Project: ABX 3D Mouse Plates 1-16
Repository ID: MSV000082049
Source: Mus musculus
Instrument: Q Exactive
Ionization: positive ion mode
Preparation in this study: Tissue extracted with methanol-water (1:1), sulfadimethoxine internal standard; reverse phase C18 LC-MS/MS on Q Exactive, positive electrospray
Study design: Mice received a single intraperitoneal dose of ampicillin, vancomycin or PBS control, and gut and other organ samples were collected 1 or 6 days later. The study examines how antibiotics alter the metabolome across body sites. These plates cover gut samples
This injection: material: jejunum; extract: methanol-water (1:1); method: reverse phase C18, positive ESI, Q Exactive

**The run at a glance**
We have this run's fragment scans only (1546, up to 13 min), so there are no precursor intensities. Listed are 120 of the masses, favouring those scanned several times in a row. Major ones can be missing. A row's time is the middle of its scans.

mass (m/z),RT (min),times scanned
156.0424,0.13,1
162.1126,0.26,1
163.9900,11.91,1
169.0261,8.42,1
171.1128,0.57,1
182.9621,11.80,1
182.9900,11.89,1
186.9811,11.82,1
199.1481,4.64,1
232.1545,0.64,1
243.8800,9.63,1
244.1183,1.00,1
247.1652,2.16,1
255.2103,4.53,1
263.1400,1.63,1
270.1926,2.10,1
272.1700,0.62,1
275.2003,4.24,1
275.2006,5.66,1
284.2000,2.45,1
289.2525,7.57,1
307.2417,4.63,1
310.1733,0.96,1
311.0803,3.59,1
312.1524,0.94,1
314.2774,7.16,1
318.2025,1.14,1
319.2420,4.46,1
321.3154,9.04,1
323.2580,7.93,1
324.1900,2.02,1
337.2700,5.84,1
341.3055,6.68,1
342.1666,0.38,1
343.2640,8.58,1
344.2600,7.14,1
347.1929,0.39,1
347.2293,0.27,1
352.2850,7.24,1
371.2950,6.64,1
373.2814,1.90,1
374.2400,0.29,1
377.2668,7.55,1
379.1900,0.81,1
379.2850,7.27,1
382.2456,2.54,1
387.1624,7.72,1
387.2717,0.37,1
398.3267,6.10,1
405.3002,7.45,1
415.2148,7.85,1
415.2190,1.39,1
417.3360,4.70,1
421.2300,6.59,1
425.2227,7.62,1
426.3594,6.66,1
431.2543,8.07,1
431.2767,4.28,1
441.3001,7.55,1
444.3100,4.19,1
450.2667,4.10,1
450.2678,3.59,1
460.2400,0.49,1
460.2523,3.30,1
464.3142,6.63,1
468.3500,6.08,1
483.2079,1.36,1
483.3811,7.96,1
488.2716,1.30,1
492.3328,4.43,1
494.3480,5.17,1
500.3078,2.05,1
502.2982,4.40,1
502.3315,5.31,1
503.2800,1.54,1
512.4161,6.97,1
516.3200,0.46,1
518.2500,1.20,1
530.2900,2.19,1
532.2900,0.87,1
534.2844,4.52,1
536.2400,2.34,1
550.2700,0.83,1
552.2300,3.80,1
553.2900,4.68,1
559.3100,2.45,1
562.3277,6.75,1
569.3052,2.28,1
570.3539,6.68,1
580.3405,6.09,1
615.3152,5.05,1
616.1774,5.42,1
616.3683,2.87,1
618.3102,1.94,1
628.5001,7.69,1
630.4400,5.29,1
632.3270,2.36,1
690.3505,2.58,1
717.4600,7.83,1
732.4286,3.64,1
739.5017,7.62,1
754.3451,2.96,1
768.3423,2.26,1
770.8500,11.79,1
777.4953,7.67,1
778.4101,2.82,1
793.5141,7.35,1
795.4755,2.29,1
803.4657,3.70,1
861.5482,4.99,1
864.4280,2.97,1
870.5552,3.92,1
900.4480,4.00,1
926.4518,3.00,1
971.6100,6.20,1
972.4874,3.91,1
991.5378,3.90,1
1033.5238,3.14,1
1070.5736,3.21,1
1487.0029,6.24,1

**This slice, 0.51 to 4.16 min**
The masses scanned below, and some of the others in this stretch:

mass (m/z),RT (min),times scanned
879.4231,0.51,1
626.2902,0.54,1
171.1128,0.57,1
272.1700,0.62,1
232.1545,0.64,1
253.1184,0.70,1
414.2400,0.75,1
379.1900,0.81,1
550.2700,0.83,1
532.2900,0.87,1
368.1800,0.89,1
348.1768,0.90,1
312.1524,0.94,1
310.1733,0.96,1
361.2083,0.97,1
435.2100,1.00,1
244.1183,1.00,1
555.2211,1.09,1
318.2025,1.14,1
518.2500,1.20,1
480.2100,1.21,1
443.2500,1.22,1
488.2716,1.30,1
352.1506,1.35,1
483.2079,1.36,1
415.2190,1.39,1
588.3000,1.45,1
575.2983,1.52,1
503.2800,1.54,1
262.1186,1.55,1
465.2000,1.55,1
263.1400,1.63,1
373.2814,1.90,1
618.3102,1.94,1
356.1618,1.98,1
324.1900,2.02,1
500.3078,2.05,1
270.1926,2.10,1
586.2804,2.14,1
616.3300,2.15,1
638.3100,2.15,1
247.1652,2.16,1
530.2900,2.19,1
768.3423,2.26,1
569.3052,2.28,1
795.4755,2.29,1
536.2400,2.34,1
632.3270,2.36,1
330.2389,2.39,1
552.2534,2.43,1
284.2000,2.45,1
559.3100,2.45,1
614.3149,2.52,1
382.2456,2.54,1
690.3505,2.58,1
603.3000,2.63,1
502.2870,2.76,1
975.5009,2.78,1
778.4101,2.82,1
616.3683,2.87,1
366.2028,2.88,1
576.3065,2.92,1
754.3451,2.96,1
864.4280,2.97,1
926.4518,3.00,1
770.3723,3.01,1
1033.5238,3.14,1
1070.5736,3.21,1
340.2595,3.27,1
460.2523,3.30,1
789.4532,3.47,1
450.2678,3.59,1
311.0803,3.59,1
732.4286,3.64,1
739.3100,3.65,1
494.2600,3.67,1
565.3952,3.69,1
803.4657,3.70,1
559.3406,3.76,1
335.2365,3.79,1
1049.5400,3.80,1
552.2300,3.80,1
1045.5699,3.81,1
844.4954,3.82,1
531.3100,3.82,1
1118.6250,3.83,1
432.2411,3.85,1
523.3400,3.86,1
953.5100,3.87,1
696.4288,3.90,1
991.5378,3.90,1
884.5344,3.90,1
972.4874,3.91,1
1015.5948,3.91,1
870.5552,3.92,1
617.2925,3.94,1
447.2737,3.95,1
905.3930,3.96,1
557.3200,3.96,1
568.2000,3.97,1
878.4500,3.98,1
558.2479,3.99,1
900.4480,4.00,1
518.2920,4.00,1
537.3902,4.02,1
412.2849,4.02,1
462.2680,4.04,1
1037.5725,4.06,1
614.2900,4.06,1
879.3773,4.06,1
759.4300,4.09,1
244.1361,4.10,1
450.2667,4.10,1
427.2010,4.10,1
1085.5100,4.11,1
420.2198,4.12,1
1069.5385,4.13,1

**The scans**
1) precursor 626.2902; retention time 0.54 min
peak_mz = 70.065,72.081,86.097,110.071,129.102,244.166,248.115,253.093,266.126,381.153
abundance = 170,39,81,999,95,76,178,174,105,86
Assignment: Fragments with one fitting formula: 110.071 C5H8N3+, 86.097 C5H12N+, 70.065 C4H8N+.

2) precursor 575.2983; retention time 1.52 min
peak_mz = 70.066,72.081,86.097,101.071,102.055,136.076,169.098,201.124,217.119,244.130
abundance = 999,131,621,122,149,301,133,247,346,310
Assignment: Fragments with one fitting formula: 169.098 C8H13N2O2+, 136.076 C8H10NO+, 102.055 C4H8NO2+, 101.071 C4H9N2O+, 86.097 C5H12N+, 72.081 C4H10N+, 70.066 C4H8N+.

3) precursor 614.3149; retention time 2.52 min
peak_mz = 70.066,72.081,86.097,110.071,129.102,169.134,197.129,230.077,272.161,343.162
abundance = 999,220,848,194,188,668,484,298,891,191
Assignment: Likely formula C26H43N7O10 ([M+H]+, ion C26H44N7O10+). Confidence 0.99. Likely class: Polypeptides.
Peaks:
  343.162 C14H23N4O6+
  272.161 C12H22N3O4+
  230.077 C8H12N3O5+
  197.129 C10H17N2O2+
  169.134 C9H17N2O+
  110.071 C5H8N3+
  86.097 C5H12N+
  72.081 C4H10N+
  70.066 C4H8N+

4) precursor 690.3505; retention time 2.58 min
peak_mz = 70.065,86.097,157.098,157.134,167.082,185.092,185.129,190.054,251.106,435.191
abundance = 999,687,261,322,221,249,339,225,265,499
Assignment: Likely formula C29H51N7O10S ([M+H]+, ion C29H52N7O10S+). Confidence 0.94. Likely class: Polypeptides.
Peaks:
  435.191 C17H31N4O7S+
  190.054 C7H12NO3S+
  185.129 C9H17N2O2+
  185.092 C8H13N2O3+
  167.082 C8H11N2O2+
  157.134 C8H17N2O+
  157.098 C7H13N2O2+
  86.097 C5H12N+
  70.065 C4H8N+

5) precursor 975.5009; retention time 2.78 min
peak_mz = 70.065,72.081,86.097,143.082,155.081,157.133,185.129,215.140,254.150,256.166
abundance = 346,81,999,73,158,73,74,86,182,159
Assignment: Fragments with one fitting formula: 155.081 C7H11N2O2+, 143.082 C6H11N2O2+, 86.097 C5H12N+, 72.081 C4H10N+, 70.065 C4H8N+.

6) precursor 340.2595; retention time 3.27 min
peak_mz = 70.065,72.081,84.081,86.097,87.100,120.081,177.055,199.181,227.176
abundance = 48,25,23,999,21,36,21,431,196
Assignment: Ion formula C18H34N3O3+; adduct and structure open. This ion alone may not settle the call. Confidence 0.96.
Peaks:
  227.176 C12H23N2O2+
  199.181 C11H23N2O+
  86.097 C5H12N+
  70.065 C4H8N+

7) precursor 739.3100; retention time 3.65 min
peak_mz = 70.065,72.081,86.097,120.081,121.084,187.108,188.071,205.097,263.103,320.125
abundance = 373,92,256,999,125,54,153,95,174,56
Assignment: Fragments with one fitting formula: 120.081 C8H10N+, 86.097 C5H12N+, 72.081 C4H10N+, 70.065 C4H8N+. Formula candidates: C26H51N4O20+, score 0.11.

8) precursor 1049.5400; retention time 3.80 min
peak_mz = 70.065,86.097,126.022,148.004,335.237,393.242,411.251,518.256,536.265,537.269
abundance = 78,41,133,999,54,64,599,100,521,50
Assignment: Ion formula C52H86N2NaO14S2+; adduct and structure open. Confidence 0.91. Likely class: Steroids and steroid derivatives.
Peaks:
  126.022 C2H8NO3S+
  86.097 C5H12N+
  70.065 C4H8N+

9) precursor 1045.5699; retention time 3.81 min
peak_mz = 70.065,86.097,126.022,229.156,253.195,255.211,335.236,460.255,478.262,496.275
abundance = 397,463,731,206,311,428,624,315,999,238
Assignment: Best ion formula, uncertain: C52H89N2O15S2+. This ion alone may not settle the call. Confidence 0.58.
Peaks:
  255.211 C19H27+
  253.195 C19H25+
  229.156 C11H21N2O3+
  126.022 C2H8NO3S+
  86.097 C5H12N+
  70.065 C4H8N+

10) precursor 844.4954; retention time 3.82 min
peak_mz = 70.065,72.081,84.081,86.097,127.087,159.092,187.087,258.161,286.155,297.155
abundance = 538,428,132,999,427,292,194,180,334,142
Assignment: Best ion formula, uncertain: C41H66N9O10+. Confidence 0.87. Likely class: Polypeptides. This scan alone may not settle the call.
Peaks:
  286.155 C16H20N3O2+
  258.161 C15H20N3O+
  187.087 C11H11N2O+
  159.092 C10H11N2+
  127.087 C6H11N2O+
  86.097 C5H12N+
  84.081 C5H10N+
  72.081 C4H10N+
  70.065 C4H8N+

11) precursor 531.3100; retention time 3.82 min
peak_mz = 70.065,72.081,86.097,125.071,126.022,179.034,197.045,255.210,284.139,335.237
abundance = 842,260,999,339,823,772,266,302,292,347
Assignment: Likely formula C26H43NO7S ([M+NH4]+, ion C26H47N2O7S+). Confidence 0.87. Likely class: Steroids and steroid derivatives.
Peaks:
  255.210 C19H27+
  197.045 C9H9O5+
  179.034 C9H7O4+
  126.022 C2H8NO3S+
  125.071 C6H9N2O+
  86.097 C5H12N+
  72.081 C4H10N+
  70.065 C4H8N+

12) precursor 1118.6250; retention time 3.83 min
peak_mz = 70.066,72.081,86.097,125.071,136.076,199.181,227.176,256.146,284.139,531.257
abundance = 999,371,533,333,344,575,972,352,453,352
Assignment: Best ion formula, uncertain: C56H84N11O13+. Confidence 0.77. Likely class: Polypeptides.
Peaks:
  284.139 C16H18N3O2+
  227.176 C12H23N2O2+
  199.181 C11H23N2O+
  136.076 C8H10NO+
  125.071 C6H9N2O+
  86.097 C5H12N+
  72.081 C4H10N+
  70.066 C4H8N+

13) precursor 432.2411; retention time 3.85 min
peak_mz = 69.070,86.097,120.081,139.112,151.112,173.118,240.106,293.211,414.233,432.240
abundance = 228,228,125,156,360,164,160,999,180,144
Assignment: Best ion formula, uncertain: C21H38NO6S+. This ion alone may not settle the call. Confidence 0.76.
Peaks:
  432.240 C21H38NO6S+ (precursor)
  414.233 C21H36NO5S+ (loss of H2O)
  293.211 C18H29O3+
  240.106 C12H18NO2S+
  173.118 C9H17O3+
  151.112 C10H15O+
  139.112 C9H15O+
  120.081 C8H10N+
  86.097 C5H12N+
  69.070 C5H9+

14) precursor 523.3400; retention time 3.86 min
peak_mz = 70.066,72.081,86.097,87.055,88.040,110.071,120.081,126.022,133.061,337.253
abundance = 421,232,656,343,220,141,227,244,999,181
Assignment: Fragments with one fitting formula: 120.081 C8H10N+, 110.071 C5H8N3+, 88.040 C3H6NO2+, 87.055 C3H7N2O+, 86.097 C5H12N+, 72.081 C4H10N+, 70.066 C4H8N+.

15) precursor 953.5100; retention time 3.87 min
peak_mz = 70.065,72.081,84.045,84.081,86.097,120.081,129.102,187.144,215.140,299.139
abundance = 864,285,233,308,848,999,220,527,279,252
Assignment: Best ion formula, uncertain: C44H70N10NaO12+. This ion alone may not settle the call. Confidence 0.82.
Peaks:
  299.139 C17H19N2O3+
  215.140 C10H19N2O3+
  187.144 C9H19N2O2+
  120.081 C8H10N+
  86.097 C5H12N+
  84.081 C5H10N+
  84.045 C4H6NO+
  72.081 C4H10N+
  70.065 C4H8N+

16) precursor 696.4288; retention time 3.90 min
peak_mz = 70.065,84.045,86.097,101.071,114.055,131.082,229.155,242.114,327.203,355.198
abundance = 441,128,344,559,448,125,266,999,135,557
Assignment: Best ion formula, uncertain: C33H58N7O9+. Confidence 0.69.
Peaks:
  242.114 C10H16N3O4+
  229.155 C11H21N2O3+
  131.082 C5H11N2O2+
  114.055 C5H8NO2+
  101.071 C4H9N2O+
  86.097 C5H12N+
  84.045 C4H6NO+
  70.065 C4H8N+

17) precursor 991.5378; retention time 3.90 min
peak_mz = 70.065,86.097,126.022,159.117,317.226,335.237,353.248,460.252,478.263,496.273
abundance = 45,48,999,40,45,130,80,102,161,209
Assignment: Best ion formula, uncertain: C52H83N2O12S2+. Confidence 0.71.
Peaks:
  496.273 C26H42NO6S+
  478.263 C26H40NO5S+
  460.252 C26H38NO4S+
  159.117 C12H15+
  126.022 C2H8NO3S+
  86.097 C5H12N+
  70.065 C4H8N+

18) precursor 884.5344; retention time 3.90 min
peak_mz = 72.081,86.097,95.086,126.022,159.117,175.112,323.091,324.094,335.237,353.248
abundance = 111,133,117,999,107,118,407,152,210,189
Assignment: Best ion formula, uncertain: C42H82N3O12S2+. This ion alone may not settle the call. Confidence 0.67.
Peaks:
  175.112 C12H15O+
  159.117 C12H15+
  126.022 C2H8NO3S+
  95.086 C7H11+
  86.097 C5H12N+
  72.081 C4H10N+

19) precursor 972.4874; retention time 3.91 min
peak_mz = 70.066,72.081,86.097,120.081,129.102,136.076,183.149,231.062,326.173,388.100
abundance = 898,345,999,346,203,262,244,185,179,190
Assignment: Best ion formula, uncertain: C50H67N8O12+. What was isolated is the M+1 isotope of that ion. Confidence 0.66.

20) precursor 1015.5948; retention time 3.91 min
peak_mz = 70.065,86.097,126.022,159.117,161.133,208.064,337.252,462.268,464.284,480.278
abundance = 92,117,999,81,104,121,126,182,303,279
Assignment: Fragments with one fitting formula: 161.133 C12H17+, 159.117 C12H15+, 86.097 C5H12N+, 70.065 C4H8N+.

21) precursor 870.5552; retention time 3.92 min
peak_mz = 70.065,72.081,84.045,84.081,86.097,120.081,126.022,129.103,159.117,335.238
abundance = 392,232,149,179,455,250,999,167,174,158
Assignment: Fragments with one fitting formula: 159.117 C12H15+, 120.081 C8H10N+, 86.097 C5H12N+, 84.081 C5H10N+, 84.045 C4H6NO+, 72.081 C4H10N+, 70.065 C4H8N+.

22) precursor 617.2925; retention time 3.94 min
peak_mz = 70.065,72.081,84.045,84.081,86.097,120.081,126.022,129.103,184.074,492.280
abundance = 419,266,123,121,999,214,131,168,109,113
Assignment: Fragments with one fitting formula: 120.081 C8H10N+, 86.097 C5H12N+, 84.081 C5H10N+, 84.045 C4H6NO+, 72.081 C4H10N+, 70.065 C4H8N+.

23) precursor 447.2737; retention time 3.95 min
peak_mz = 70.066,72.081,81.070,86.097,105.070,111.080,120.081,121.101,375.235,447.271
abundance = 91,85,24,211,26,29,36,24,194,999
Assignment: Fragments with one fitting formula: 121.101 C9H13+, 120.081 C8H10N+, 111.080 C7H11O+, 105.070 C8H9+, 86.097 C5H12N+, 81.070 C6H9+, 72.081 C4H10N+, 70.066 C4H8N+.

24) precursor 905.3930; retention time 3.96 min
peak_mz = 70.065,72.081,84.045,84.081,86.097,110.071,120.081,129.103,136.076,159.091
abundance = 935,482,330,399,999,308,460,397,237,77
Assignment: Fragments with one fitting formula: 136.076 C8H10NO+, 120.081 C8H10N+, 110.071 C5H8N3+, 86.097 C5H12N+, 84.081 C5H10N+, 84.045 C4H6NO+, 72.081 C4H10N+, 70.065 C4H8N+.

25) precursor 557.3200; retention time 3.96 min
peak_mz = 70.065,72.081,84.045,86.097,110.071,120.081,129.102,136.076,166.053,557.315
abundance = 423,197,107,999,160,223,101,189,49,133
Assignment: Likely formula C29H46N2O7 ([M+Na]+, ion C29H46N2NaO7+). Confidence 0.83. Likely class: Steroids and steroid derivatives. This ion alone may not settle the call.
Peaks:
  557.315 C29H46N2NaO7+ (precursor)
  136.076 C8H10NO+
  120.081 C8H10N+
  86.097 C5H12N+
  84.045 C4H6NO+
  72.081 C4H10N+
  70.065 C4H8N+

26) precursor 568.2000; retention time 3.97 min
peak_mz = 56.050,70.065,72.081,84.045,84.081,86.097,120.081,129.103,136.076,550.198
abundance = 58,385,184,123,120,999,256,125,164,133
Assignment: Fragments with one fitting formula: 136.076 C8H10NO+, 120.081 C8H10N+, 86.097 C5H12N+, 84.081 C5H10N+, 84.045 C4H6NO+, 72.081 C4H10N+, 70.065 C4H8N+, 56.050 C3H6N+. Formula candidates: C21H34N3O15+, score 0.18.

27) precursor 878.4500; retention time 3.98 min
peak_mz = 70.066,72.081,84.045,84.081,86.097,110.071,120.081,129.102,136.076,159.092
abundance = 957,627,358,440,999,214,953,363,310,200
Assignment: Fragments with one fitting formula: 159.092 C10H11N2+, 136.076 C8H10NO+, 120.081 C8H10N+, 110.071 C5H8N3+, 86.097 C5H12N+, 84.081 C5H10N+, 84.045 C4H6NO+, 72.081 C4H10N+, 70.066 C4H8N+.

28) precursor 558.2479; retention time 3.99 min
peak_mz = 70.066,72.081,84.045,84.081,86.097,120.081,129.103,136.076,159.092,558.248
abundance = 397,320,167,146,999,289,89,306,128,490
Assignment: Fragments with one fitting formula: 159.092 C10H11N2+, 136.076 C8H10NO+, 120.081 C8H10N+, 86.097 C5H12N+, 84.081 C5H10N+, 84.045 C4H6NO+, 72.081 C4H10N+, 70.066 C4H8N+.

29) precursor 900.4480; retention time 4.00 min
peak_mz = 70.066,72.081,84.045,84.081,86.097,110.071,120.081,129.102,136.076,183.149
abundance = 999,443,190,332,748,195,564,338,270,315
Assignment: Likely formula C47H61N7O11 ([M+H]+, ion C47H62N7O11+). Confidence 0.91.
Peaks:
  183.149 C10H19N2O+
  136.076 C8H10NO+
  120.081 C8H10N+
  110.071 C5H8N3+
  86.097 C5H12N+
  84.081 C5H10N+
  84.045 C4H6NO+
  72.081 C4H10N+
  70.066 C4H8N+

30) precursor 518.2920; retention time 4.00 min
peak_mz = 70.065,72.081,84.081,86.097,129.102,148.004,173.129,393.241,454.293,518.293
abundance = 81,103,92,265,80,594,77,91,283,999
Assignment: Best ion formula, uncertain: C27H45NNaO5S+. Confidence 0.54.
Peaks:
  518.293 C27H45NNaO5S+ (precursor)
  454.293 C26H41NNaO4+ (loss of CH4OS)
  86.097 C5H12N+
  84.081 C5H10N+
  72.081 C4H10N+
  70.065 C4H8N+
Chance of each structure for C27H45NO5S [M+Na]+:
  CC(CCC(=O)NCCS(=O)(=O)O)C1CCC2C3CCC4CC(C=O)CCC4(C)C3CCC12C (in silico), p=0.17
  not listed, p=0.83

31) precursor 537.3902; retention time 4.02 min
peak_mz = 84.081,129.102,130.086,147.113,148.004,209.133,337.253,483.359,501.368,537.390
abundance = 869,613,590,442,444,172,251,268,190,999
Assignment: Putatively Lys-CA (C30H52N2O6, [M+H]+): CC(CCC(=O)NC(CCCCN)C(=O)O)C1CCC2C3C(O)CC4CC(O)CCC4(C)C3CC(O)C12C The isomer Lys-bMCA (CC(CCC(=O)NC(CCCCN)C(=O)O)C1CCC2C3C(O)C(O)C4CC(O)CCC4(C)C3CCC12C) fits about as well.
Peaks:
  537.390 C30H53N2O6+ (precursor)
  501.368 C30H49N2O4+ (loss of 2 H2O)
  483.359 C30H47N2O3+ (loss of 3 H2O)
  209.133 C16H17+
  147.113 C6H15N2O2+
  130.086 C6H12NO2+
  84.081 C5H10N+

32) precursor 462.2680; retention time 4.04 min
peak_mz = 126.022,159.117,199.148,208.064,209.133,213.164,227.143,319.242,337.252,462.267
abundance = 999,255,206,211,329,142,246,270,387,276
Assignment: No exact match. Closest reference: (((7a,12b)-7,12-dihydroxy-24-oxocholan-24-yl)amino)ethanesulfonic acid, CC(CCC(=O)NCCS(=O)(=O)O)C1CCC2C3C(O)CC4CCCCC4(C)C3CC(O)C12C ([M+H-2H2O]+ 464.2829), shifted by -2.0157 (-H2). Ion formula C26H40NO4S+. The scaffold is a hypothesis.
Peaks:
  462.267 C26H40NO4S+ (precursor)
  337.252 C24H33O+
  319.242 C24H31+
  227.143 C16H19O+
  213.164 C16H21+
  209.133 C16H17+
  208.064 C7H14NO4S+
  199.148 C15H19+
  159.117 C12H15+
  126.022 C2H8NO3S+

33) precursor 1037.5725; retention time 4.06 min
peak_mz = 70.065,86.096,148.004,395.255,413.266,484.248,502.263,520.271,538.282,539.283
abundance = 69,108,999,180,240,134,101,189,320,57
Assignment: Fragments with one fitting formula: 86.096 C5H12N+, 70.065 C4H8N+.

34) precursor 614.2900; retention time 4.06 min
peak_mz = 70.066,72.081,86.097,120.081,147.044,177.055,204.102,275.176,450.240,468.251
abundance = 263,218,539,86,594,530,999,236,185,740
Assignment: Fragments with one fitting formula: 120.081 C8H10N+, 86.097 C5H12N+, 72.081 C4H10N+, 70.066 C4H8N+.

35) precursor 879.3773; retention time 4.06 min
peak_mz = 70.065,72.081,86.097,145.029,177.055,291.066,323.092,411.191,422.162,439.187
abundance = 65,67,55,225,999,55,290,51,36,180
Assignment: Fragments with one fitting formula: 86.097 C5H12N+, 72.081 C4H10N+, 70.065 C4H8N+.

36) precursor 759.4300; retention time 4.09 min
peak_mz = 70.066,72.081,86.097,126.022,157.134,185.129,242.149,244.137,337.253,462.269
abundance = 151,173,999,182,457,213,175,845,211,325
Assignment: Fragments with one fitting formula: 157.134 C8H17N2O+, 86.097 C5H12N+, 72.081 C4H10N+, 70.066 C4H8N+.

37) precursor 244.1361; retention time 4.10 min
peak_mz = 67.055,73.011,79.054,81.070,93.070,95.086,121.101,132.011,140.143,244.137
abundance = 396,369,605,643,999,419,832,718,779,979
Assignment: Likely formula C12H21NO2S ([M+H]+, ion C12H22NO2S+). Confidence 0.85. Likely class: Carboxylic acids and derivatives.
Peaks:
  244.137 C12H22NO2S+ (precursor)
  140.143 C9H18N+
  132.011 C4H6NO2S+
  121.101 C9H13+
  95.086 C7H11+
  93.070 C7H9+
  81.070 C6H9+
  79.054 C6H7+
  73.011 C3H5S+
  67.055 C5H7+
Chance of each structure for C12H21NO2S [M+H]+:
  CCCCCC=CCC1NC(C(=O)O)CS1 (in silico), p=0.17
  CC(C)=CCCC(C)C1NC(C(=O)O)CS1, p=0.04
  not listed, p=0.79

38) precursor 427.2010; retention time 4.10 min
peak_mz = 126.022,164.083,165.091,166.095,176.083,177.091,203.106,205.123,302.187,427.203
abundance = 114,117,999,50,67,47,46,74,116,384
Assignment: Formula candidates: C19H31N4O5S+, score 0.08.

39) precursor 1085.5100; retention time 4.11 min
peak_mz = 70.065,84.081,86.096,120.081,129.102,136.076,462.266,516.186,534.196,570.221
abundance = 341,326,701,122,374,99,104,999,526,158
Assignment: Fragments with one fitting formula: 136.076 C8H10NO+, 120.081 C8H10N+, 86.096 C5H12N+, 84.081 C5H10N+, 70.065 C4H8N+.

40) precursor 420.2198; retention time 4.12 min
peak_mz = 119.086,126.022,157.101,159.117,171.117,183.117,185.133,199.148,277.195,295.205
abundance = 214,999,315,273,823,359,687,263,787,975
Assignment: Formula candidates: C23H34NO4S+, score 0.74; C26H31ClN3+, score 0.11. The first would be C23H33NO4S as [M+H]+. Assuming C23H34NO4S+: peaks explained: 295.205 C21H27O+, 277.195 C21H25+, 199.148 C15H19+, 185.133 C14H17+, 183.117 C14H15+, 171.117 C13H15+, 159.117 C12H15+, 157.101 C12H13+, 126.022 C2H8NO3S+, 119.086 C9H11+.

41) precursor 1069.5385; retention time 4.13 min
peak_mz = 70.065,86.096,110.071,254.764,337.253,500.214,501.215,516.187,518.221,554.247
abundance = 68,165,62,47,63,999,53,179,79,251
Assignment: Fragments with one fitting formula: 110.071 C5H8N3+, 86.096 C5H12N+, 70.065 C4H8N+.

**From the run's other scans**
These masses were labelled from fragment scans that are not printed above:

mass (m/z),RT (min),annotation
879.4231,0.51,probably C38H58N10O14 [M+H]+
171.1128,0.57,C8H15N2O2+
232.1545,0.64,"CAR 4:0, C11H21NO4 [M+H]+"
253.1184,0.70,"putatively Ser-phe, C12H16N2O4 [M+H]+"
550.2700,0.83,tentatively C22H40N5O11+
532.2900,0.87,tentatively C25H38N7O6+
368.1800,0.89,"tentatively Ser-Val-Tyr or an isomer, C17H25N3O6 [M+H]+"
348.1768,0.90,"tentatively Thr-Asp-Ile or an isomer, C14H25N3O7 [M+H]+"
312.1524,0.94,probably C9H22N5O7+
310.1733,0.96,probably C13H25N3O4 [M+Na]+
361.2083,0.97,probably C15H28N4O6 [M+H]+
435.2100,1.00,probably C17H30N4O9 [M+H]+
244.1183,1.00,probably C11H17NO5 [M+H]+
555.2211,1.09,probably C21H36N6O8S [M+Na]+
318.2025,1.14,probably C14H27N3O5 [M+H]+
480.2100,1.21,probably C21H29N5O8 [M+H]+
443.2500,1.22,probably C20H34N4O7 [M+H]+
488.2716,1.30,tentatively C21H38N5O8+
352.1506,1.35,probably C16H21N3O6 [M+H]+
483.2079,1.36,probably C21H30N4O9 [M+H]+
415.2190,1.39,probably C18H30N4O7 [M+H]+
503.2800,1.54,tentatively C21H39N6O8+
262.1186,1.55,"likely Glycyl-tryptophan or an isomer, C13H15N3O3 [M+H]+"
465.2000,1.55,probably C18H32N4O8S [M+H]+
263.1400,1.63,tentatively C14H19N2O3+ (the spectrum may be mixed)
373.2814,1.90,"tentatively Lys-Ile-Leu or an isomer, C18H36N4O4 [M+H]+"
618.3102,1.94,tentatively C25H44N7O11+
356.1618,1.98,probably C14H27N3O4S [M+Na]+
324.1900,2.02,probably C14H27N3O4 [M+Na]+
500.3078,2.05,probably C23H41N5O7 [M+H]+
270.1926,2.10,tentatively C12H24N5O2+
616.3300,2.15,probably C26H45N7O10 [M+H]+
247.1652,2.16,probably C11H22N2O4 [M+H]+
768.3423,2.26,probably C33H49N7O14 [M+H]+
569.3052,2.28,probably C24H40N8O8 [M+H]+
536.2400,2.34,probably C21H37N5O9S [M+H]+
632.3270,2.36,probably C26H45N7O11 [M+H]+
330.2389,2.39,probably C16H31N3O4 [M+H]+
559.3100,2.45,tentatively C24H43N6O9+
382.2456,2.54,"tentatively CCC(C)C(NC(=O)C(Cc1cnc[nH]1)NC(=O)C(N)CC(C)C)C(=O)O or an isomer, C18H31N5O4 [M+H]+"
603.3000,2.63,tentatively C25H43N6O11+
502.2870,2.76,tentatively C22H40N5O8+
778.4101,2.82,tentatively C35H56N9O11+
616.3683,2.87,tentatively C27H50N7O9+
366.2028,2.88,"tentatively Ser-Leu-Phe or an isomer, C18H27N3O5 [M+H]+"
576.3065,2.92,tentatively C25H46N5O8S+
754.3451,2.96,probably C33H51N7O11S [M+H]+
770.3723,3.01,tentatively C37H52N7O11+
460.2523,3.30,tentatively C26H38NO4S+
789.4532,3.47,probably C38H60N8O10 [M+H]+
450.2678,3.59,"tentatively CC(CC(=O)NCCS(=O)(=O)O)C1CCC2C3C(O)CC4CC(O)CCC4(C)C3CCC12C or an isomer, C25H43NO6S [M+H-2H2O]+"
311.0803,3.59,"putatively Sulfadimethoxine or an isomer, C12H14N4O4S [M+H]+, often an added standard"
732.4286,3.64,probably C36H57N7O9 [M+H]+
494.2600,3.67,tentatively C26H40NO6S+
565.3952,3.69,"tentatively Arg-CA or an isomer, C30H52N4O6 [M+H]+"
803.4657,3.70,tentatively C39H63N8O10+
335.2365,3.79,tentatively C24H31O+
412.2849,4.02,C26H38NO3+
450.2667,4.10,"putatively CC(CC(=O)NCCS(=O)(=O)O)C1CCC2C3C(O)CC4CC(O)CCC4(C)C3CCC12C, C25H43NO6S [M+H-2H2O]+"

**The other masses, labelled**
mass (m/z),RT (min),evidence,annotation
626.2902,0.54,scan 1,unlabelled
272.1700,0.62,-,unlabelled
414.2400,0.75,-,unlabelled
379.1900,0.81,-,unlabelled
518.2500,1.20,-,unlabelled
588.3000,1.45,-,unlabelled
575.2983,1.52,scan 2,unlabelled
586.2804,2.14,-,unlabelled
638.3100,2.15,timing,probably [M+Na]+ of the molecule that gives 616.3300 (C26H45N7O10)
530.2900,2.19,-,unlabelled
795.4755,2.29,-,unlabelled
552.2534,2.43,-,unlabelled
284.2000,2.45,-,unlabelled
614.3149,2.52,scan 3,probably C26H43N7O10 [M+H]+
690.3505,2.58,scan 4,probably C29H51N7O10S [M+H]+
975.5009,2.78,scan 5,unlabelled
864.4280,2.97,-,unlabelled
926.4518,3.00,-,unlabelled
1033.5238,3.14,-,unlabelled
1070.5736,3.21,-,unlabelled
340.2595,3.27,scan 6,probably C18H34N3O3+
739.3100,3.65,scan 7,unlabelled
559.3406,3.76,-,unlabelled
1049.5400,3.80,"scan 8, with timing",probably [2M+Na]+ of the molecule that gives 531.3100 (C26H43NO7S)
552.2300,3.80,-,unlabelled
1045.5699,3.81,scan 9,tentatively C52H89N2O15S2+
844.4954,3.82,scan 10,tentatively C41H66N9O10+
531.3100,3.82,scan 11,probably C26H43NO7S [M+NH4]+
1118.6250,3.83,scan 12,tentatively C56H84N11O13+
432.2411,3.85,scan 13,tentatively C21H38NO6S+
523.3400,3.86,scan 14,unlabelled
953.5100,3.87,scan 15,tentatively C44H70N10NaO12+
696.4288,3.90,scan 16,tentatively C33H58N7O9+
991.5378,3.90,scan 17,tentatively C52H83N2O12S2+
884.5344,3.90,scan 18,tentatively C42H82N3O12S2+
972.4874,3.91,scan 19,perhaps an isotope peak of C50H67N8O12+
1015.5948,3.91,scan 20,unlabelled
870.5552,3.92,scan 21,unlabelled
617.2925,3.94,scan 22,unlabelled
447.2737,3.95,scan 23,unlabelled
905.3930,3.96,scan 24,unlabelled
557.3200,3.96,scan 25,probably C29H46N2O7 [M+Na]+
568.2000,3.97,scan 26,unlabelled
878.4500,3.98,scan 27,unlabelled
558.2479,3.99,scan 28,unlabelled
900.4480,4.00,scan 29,probably C47H61N7O11 [M+H]+
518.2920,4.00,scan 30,tentatively C27H45NNaO5S+
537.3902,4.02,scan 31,"putatively Lys-CA or an isomer, C30H52N2O6 [M+H]+"
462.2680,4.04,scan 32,C26H40NO4S+
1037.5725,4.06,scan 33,unlabelled
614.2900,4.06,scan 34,unlabelled
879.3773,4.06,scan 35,unlabelled
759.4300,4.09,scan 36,unlabelled
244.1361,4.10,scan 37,probably C12H21NO2S [M+H]+
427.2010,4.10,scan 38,unlabelled
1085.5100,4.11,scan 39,unlabelled
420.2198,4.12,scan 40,unlabelled
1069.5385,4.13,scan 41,unlabelled

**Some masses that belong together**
- At 2.15 min, 2 masses probably come from one molecule, C26H45N7O10: 616.3300 [M+H]+ and 638.3100 [M+Na]+.
- At 3.82 min, 2 masses probably come from one molecule, C26H43NO7S: 531.3100 [M+NH4]+ and 1049.5400 [2M+Na]+.